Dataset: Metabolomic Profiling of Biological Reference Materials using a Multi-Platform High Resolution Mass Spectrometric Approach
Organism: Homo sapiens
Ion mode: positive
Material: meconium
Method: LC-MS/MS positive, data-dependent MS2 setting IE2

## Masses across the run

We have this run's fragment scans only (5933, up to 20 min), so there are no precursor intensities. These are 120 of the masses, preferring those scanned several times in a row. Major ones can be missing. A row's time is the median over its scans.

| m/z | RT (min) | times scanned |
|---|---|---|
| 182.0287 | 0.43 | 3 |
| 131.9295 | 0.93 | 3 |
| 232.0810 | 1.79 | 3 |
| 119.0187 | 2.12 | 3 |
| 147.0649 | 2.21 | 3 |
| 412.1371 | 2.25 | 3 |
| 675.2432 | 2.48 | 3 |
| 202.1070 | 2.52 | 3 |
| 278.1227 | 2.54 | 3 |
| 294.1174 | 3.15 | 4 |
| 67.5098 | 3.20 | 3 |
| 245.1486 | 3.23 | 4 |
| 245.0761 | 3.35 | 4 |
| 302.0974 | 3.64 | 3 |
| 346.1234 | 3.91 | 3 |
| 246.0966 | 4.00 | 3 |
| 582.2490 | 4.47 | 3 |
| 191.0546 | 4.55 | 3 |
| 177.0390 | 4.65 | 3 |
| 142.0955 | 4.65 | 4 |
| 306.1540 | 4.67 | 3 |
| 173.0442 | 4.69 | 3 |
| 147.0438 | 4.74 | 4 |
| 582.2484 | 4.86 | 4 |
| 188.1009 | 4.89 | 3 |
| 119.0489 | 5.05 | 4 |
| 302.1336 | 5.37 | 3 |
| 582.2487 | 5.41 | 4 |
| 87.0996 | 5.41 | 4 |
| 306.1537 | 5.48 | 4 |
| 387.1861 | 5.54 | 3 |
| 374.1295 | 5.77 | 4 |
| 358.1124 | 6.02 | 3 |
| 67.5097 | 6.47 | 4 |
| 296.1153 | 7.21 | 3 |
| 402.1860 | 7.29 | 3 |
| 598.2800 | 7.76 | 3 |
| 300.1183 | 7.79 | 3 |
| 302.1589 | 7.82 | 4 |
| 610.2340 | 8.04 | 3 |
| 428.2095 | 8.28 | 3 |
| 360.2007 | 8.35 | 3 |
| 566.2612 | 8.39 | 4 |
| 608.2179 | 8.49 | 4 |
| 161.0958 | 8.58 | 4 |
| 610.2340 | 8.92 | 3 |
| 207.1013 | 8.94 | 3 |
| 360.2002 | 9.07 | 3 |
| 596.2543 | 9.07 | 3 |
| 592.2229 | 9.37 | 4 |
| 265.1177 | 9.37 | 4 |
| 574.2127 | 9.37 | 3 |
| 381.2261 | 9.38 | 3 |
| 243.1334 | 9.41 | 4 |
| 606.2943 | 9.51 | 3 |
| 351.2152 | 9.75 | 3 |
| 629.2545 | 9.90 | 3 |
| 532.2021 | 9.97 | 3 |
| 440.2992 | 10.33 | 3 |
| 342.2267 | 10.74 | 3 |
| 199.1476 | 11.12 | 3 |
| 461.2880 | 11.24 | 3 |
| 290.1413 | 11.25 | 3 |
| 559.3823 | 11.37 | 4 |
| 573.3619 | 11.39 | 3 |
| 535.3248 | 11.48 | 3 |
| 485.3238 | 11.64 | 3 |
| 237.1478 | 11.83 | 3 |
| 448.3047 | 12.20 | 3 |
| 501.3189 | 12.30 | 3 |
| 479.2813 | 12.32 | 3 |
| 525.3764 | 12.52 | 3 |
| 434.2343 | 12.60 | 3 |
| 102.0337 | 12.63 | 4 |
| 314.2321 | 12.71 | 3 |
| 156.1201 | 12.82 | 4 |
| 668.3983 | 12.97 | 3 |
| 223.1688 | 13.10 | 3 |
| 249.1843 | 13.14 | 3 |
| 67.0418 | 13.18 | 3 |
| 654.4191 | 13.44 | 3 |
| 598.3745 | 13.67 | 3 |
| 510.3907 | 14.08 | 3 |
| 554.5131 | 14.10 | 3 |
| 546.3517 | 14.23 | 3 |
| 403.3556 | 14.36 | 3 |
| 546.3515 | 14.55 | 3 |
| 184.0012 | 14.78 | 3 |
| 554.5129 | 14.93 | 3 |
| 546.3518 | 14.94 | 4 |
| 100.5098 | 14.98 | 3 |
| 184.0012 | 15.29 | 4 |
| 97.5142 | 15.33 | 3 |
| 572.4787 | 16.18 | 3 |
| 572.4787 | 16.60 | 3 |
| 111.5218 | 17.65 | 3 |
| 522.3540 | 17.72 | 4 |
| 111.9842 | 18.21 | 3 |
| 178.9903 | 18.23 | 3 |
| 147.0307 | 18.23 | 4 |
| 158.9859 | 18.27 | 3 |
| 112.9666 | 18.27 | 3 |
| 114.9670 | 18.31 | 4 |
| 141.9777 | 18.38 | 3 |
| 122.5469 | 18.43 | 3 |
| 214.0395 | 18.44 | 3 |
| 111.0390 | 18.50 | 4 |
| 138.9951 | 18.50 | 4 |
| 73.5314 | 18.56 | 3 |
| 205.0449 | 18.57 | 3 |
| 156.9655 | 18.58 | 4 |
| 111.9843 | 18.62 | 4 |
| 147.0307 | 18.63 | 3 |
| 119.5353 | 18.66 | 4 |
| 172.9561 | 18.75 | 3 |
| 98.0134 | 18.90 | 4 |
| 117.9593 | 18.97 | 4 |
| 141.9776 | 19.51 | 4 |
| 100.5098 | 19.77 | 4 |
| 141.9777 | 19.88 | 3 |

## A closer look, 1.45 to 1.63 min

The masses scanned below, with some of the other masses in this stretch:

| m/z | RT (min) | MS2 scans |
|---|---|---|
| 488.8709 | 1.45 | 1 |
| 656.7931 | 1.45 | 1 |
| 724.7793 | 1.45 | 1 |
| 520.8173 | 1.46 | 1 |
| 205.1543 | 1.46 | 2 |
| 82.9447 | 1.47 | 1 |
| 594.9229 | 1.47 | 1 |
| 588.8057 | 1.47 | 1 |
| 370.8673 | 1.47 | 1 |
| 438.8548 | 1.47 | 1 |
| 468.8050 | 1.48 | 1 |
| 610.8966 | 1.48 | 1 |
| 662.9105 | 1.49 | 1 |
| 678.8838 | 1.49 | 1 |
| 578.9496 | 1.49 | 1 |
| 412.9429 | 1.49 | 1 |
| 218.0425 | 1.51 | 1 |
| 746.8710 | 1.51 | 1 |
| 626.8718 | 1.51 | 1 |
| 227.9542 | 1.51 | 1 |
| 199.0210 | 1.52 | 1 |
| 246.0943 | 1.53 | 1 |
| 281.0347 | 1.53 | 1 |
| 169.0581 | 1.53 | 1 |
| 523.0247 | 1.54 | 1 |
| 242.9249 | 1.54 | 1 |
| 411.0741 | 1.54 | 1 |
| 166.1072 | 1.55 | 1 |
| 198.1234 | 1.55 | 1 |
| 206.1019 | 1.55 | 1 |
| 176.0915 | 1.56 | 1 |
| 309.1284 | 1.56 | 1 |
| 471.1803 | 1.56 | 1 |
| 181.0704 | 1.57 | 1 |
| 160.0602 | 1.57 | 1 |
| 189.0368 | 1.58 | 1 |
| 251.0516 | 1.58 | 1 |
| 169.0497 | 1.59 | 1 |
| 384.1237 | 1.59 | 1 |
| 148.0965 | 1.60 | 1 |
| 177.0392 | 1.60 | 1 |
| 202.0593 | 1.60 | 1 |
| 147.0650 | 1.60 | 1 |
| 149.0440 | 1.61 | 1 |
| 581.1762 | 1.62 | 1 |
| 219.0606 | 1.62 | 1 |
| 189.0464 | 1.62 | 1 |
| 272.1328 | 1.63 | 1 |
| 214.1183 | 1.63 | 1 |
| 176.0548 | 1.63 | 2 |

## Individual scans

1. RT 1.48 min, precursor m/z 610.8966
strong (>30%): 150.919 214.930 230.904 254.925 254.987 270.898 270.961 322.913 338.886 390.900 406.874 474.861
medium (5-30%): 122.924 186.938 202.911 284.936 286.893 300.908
Likely inorganic or metal-containing ion.

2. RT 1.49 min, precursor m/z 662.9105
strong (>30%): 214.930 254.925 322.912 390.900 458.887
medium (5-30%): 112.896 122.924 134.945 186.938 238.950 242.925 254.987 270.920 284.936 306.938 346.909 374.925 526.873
Likely inorganic or metal-containing ion.

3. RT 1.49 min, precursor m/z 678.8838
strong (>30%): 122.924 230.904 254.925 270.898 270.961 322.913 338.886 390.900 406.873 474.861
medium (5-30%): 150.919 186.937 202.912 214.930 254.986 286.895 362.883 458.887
Likely inorganic or metal-containing ion.

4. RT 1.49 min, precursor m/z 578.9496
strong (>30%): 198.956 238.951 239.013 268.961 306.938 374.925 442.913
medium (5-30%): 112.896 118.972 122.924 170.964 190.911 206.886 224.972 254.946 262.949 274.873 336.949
Likely inorganic or metal-containing ion.

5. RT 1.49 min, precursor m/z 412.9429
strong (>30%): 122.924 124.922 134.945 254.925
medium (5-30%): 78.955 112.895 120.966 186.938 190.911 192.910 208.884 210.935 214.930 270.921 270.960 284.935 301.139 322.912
Likely inorganic or metal-containing ion.

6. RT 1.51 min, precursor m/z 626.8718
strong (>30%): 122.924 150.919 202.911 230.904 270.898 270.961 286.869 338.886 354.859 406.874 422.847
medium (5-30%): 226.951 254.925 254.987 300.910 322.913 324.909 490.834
Likely inorganic or metal-containing ion.

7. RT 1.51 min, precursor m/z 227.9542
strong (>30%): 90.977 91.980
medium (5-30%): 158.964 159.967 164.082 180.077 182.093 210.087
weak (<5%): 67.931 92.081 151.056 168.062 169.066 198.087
Likely inorganic or metal-containing ion.

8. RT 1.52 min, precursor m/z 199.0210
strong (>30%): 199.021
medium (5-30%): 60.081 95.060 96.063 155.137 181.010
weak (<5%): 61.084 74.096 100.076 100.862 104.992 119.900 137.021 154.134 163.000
C6H8NaO6+; most likely C6H8O6 as [M+Na]+. No structure assigned.

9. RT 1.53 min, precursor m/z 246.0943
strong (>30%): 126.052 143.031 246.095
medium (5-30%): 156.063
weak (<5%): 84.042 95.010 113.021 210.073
C8H17NNaO6+; most likely C8H17NO6 as [M+Na]+. No structure assigned. Class: Organooxygen compounds.
Annotated peaks: 246.095 precursor | 156.063 C5H11NNaO3+ | 143.031 C4H8NaO4+ | 126.052 C4H9NNaO2+
Candidates for C8H17NO6 [M+Na]+, with the chance of each: 0.20 O=CC(NCCO)C(O)C(O)C(O)CO (in silico) | 0.06 2-(2-aminoethoxy)-3,4,5,6-tetrahydroxyhexanal, NCCOC(C=O)C(O)C(O)C(O)CO | 0.74 not listed

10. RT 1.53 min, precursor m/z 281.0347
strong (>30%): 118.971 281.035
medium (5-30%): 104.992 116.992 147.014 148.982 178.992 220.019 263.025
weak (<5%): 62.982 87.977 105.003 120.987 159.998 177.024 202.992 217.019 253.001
Mass differences fit H2O to 263.025. Tentative formulas, best first: C8H14N2O5PS+, score 0.67. If right, neutral C8H13N2O5PS, [M+H]+. Assuming C8H14N2O5PS+: assigned ions: 263.025 C8H12N2O4PS+, 220.019 C7H11NO3PS+, 202.992 C7H8O3PS+, 178.992 C5H8O3PS+. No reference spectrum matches.

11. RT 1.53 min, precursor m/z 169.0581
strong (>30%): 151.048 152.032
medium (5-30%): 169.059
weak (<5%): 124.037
[M+Na]+ of C5H10N2O3: Glutamine, NC(=O)CCC(N)C(=O)O.
Annotated peaks: 169.059 precursor | 152.032 C5H7NNaO3+ | 151.048 C5H8N2NaO2+ | 124.037 C4H7NNaO2+
Candidates for C5H10N2O3 [M+Na]+, with the chance of each: 0.94 Glutamine, NC(=O)CCC(N)C(=O)O | 0.06 not listed

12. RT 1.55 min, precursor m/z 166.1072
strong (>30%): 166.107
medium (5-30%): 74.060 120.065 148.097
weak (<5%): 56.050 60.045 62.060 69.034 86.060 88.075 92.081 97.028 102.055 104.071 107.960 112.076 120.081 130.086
C6H16NO4+; most likely C6H15NO4 as [M+H]+. No structure assigned.
Annotated peaks: 166.107 precursor | 148.097 C6H14NO3+ | 130.086 C6H12NO2+ | 120.065 C4H10NO3+ | 112.076 C6H10NO+ | 104.071 C4H10NO2+ | 102.055 C4H8NO2+ | 88.075 C4H10NO+ | 86.060 C4H8NO+ | 74.060 C3H8NO+ | 69.034 C4H5O+ | 62.060 C2H8NO+ | 60.045 C2H6NO+ | 56.050 C3H6N+
Candidates for C6H15NO4 [M+H]+, with the chance of each: 0.39 4-(2-hydroxyethylamino)butane-1,2,3-triol, OCCNCC(O)C(O)CO | 0.61 not listed

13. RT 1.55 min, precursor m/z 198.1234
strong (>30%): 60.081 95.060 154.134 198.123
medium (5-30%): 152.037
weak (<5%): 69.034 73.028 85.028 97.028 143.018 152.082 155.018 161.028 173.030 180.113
The ion is C9H16N3O2+. Class: Carboxylic acids and derivatives.
Annotated peaks: 198.123 precursor | 154.134 C8H16N3+ | 95.060 C5H7N2+ | 60.081 C3H10N+

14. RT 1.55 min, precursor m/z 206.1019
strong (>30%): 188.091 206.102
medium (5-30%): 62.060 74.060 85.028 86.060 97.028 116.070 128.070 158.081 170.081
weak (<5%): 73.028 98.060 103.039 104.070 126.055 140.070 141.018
The ion is C8H16NO5+. Class: Organooxygen compounds.
Annotated peaks: 206.102 precursor | 188.091 C8H14NO4+ | 170.081 C8H12NO3+ | 158.081 C7H12NO3+ | 140.070 C7H10NO2+ | 128.070 C6H10NO2+ | 126.055 C6H8NO2+ | 116.070 C5H10NO2+ | 104.070 C4H10NO2+ | 103.039 C4H7O3+ | 98.060 C5H8NO+ | 97.028 C5H5O2+ | 86.060 C4H8NO+ | 85.028 C4H5O2+ | 74.060 C3H8NO+ | 73.028 C3H5O2+ | 62.060 C2H8NO+

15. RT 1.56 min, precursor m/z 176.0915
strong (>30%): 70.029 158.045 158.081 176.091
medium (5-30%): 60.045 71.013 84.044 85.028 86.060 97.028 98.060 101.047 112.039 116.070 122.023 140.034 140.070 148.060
The ion is C7H14NO4+.
Annotated peaks: 176.091 precursor | 158.081 C7H12NO3+ | 148.060 C5H10NO4+ | 140.070 C7H10NO2+ | 116.070 C5H10NO2+ | 112.039 C5H6NO2+ | 98.060 C5H8NO+ | 97.028 C5H5O2+ | 86.060 C4H8NO+ | 85.028 C4H5O2+ | 84.044 C4H6NO+ | 71.013 C3H3O2+ | 70.029 C3H4NO+ | 60.045 C2H6NO+
Candidates for C7H15NO5 [M+H-H2O]+, with the chance of each: 0.06 3-amino-6-[(1R)-1-hydroxyethyl]oxane-2,4,5-triol, CC(O)C1OC(O)C(N)C(O)C1O | 0.04 5-amino-1,2,3,6-tetrahydroxyheptan-4-one, CC(O)C(N)C(=O)C(O)C(O)CO | 0.03 3-amino-6-(2-hydroxyethyl)oxane-2,4,5-triol, NC1C(O)OC(CCO)C(O)C1O | 0.87 not listed

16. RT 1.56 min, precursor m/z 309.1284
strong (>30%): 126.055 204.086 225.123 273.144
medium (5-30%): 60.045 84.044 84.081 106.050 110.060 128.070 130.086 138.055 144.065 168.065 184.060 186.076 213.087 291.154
C11H21N2O8+; most likely C11H20N2O8 as [M+H]+. No structure assigned.
Annotated peaks: 213.087 C9H13N2O4+ | 204.086 C8H14NO5+ | 186.076 C8H12NO4+ | 184.060 C8H10NO4+ | 168.065 C8H10NO3+ | 144.065 C6H10NO3+ | 138.055 C7H8NO2+ | 130.086 C6H12NO2+ | 128.070 C6H10NO2+ | 126.055 C6H8NO2+ | 110.060 C6H8NO+ | 106.050 C3H8NO3+ | 84.081 C5H10N+ | 84.044 C4H6NO+ | 60.045 C2H6NO+
Candidates for C11H20N2O8 [M+H]+, with the chance of each: 0.53 Tn Antigen, CC(=O)NC1C(OCC(N)C(=O)O)OC(CO)C(O)C1O | 0.10 CC(=O)NC1C(NC(CO)C(=O)O)OC(CO)C(O)C1O | 0.04 CC(=O)NC1C(OC(=O)C(N)CO)OC(CO)C(O)C1O | 0.33 not listed

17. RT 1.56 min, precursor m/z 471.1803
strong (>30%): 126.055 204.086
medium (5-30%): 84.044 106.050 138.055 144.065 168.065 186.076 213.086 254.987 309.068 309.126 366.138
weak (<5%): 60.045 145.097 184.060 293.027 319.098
Small ions: 168.065 C8H10NO3+, 144.065 C6H10NO3+, 138.055 C7H8NO2+, 126.055 C6H8NO2+, 106.050 C3H8NO3+, 84.044 C4H6NO+. No formula scored well. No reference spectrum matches.

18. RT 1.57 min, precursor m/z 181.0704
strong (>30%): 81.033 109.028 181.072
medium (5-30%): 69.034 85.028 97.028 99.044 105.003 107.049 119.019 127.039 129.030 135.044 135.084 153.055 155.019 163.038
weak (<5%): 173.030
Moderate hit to myo-Inositol, OC1C(O)C(O)C(O)C(O)C1O; C6H12O6 as [M+H]+. The formula is firmer than the structure.
Annotated peaks: 181.072 precursor | 127.039 C6H7O3+ | 109.028 C6H5O2+ | 99.044 C5H7O2+ | 85.028 C4H5O2+ | 81.033 C5H5O+ | 69.034 C4H5O+

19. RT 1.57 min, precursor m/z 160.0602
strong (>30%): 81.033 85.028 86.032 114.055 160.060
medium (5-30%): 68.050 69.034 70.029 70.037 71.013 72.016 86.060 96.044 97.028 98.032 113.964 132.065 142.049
The ion is C6H10NO4+.
Annotated peaks: 160.060 precursor | 142.049 C6H8NO3+ | 132.065 C5H10NO3+ | 114.055 C5H8NO2+ | 97.028 C5H5O2+ | 96.044 C5H6NO+ | 86.060 C4H8NO+ | 85.028 C4H5O2+ | 81.033 C5H5O+ | 71.013 C3H3O2+ | 70.029 C3H4NO+ | 69.034 C4H5O+ | 68.050 C4H6N+
Candidates for C6H11NO5 [M+H-H2O]+, with the chance of each: 0.07 5-(aminomethyl)-3,4-dihydroxyoxolane-2-carboxylic acid, NCC1OC(C(=O)O)C(O)C1O | 0.04 4-amino-5,6-dihydroxyoxane-2-carboxylic acid, NC1CC(C(=O)O)OC(O)C1O | 0.89 not listed

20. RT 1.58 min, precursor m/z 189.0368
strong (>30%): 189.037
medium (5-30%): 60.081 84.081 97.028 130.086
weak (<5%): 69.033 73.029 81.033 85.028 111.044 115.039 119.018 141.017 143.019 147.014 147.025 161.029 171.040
Small ions: 73.029 C3H5O2+. No formula scored well. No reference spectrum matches.

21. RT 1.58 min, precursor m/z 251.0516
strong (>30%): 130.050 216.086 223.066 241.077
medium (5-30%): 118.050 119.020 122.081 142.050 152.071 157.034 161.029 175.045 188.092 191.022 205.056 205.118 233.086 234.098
Small ions: 118.050 C4H8NO3+. No formula scored well. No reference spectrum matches.

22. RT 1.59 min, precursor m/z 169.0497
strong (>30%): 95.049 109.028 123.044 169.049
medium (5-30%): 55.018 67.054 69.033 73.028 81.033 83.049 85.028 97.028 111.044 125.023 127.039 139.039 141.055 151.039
The ion is C8H9O4+.
Annotated peaks: 169.049 precursor | 151.039 C8H7O3+ | 141.055 C7H9O3+ | 139.039 C7H7O3+ | 127.039 C6H7O3+ | 125.023 C6H5O3+ | 123.044 C7H7O2+ | 111.044 C6H7O2+ | 109.028 C6H5O2+ | 97.028 C5H5O2+ | 95.049 C6H7O+ | 85.028 C4H5O2+ | 83.049 C5H7O+ | 81.033 C5H5O+ | 73.028 C3H5O2+ | 69.033 C4H5O+ | 67.054 C5H7+ | 55.018 C3H3O+

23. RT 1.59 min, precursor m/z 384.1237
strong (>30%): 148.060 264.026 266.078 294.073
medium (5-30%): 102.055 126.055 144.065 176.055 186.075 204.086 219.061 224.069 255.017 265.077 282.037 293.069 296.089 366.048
Small ions: 148.060 C5H10NO4+, 144.065 C6H10NO3+, 126.055 C6H8NO2+, 102.055 C4H8NO2+. No formula scored well. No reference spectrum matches.

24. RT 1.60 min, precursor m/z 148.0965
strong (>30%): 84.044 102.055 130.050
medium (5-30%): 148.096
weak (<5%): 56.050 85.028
The ion is C6H14NO3+.
Annotated peaks: 148.096 precursor | 102.055 C4H8NO2+ | 84.044 C4H6NO+

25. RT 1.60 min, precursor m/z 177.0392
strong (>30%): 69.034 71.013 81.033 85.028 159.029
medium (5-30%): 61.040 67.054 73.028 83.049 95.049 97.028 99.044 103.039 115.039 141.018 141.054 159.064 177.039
Appears at about the same time as scan 8, and the two masses fit one molecule, C6H8O6, as [M+Na]+ there and [M+H]+ here. So this ion is probably C6H9O6+.
Annotated peaks: 177.039 precursor | 159.029 C6H7O5+ | 141.018 C6H5O4+ | 115.039 C5H7O3+ | 103.039 C4H7O3+ | 99.044 C5H7O2+ | 97.028 C5H5O2+ | 85.028 C4H5O2+ | 81.033 C5H5O+ | 73.028 C3H5O2+ | 71.013 C3H3O2+ | 69.034 C4H5O+

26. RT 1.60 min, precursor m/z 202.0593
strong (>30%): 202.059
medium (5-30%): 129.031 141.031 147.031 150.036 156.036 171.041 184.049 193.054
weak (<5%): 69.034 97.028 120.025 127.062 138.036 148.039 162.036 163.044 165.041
Mass differences fit H2O to 184.049. Small ions: 97.028 C5H5O2+, 69.034 C4H5O+. No formula scored well. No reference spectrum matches.

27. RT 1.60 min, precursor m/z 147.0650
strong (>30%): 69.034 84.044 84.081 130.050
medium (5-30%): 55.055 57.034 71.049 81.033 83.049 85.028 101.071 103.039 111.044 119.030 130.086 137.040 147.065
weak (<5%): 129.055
Mass differences fit 2 H2O to 111.044, CH2O2 + H2O to 83.049. Small ions: 103.039 C4H7O3+, 101.071 C4H9N2O+, 85.028 C4H5O2+, 84.081 C5H10N+, 84.044 C4H6NO+, 83.049 C5H7O+, 81.033 C5H5O+, 71.049 C4H7O+, 69.034 C4H5O+, 57.034 C3H5O+, 55.055 C4H7+. No formula scored well. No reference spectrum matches.

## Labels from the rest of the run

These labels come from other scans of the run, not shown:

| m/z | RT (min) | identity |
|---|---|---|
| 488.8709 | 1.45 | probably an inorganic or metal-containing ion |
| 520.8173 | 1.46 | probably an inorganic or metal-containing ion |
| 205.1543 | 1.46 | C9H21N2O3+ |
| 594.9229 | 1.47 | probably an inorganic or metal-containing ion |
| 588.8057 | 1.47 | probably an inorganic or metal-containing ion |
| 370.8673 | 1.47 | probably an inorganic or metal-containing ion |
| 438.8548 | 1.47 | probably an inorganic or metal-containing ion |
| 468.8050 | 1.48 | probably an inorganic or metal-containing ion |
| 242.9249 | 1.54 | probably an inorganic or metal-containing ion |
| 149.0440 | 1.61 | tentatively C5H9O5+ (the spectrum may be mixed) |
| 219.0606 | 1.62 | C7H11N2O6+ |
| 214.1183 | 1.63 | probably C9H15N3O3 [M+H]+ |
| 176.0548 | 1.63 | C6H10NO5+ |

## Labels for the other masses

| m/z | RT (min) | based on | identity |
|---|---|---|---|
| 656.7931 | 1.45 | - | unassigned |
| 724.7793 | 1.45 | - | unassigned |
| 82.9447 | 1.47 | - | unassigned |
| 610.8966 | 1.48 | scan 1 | probably an inorganic or metal-containing ion |
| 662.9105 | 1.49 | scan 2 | probably an inorganic or metal-containing ion |
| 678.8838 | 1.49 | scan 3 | probably an inorganic or metal-containing ion |
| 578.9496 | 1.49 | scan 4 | probably an inorganic or metal-containing ion |
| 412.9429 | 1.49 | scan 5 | probably an inorganic or metal-containing ion |
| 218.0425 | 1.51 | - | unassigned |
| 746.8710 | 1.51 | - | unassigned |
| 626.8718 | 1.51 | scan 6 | probably an inorganic or metal-containing ion |
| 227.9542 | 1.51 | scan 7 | probably an inorganic or metal-containing ion |
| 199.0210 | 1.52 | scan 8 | probably C6H8O6 [M+Na]+ |
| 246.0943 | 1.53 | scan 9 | probably C8H17NO6 [M+Na]+ |
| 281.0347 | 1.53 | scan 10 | unassigned |
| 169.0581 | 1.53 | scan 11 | Glutamine, C5H10N2O3 [M+Na]+ |
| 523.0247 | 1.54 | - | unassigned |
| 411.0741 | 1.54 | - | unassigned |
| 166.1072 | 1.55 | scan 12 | probably C6H15NO4 [M+H]+ |
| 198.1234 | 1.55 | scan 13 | C9H16N3O2+ |
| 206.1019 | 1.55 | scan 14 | C8H16NO5+ |
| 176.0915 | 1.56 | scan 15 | C7H14NO4+ |
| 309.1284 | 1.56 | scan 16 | probably C11H20N2O8 [M+H]+ |
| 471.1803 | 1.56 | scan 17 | unassigned |
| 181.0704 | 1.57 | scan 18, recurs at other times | tentatively myo-Inositol or an isomer, C6H12O6 [M+H]+ (perhaps background, or a peak's tail) |
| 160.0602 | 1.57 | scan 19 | C6H10NO4+ |
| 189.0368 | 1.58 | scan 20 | unassigned |
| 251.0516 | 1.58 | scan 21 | unassigned |
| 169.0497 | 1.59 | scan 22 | C8H9O4+ |
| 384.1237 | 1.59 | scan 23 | unassigned |
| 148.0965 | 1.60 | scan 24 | C6H14NO3+ |
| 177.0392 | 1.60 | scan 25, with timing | probably [M+H]+ of the molecule that gives 199.0210 (C6H8O6) |
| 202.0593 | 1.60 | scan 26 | unassigned |
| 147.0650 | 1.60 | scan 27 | unassigned |
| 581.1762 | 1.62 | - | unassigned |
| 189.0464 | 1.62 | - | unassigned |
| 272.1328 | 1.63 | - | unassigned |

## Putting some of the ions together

- At 1.52 min, 2 masses probably come from one molecule, C6H8O6: 199.0210 [M+Na]+ and 177.0392 [M+H]+.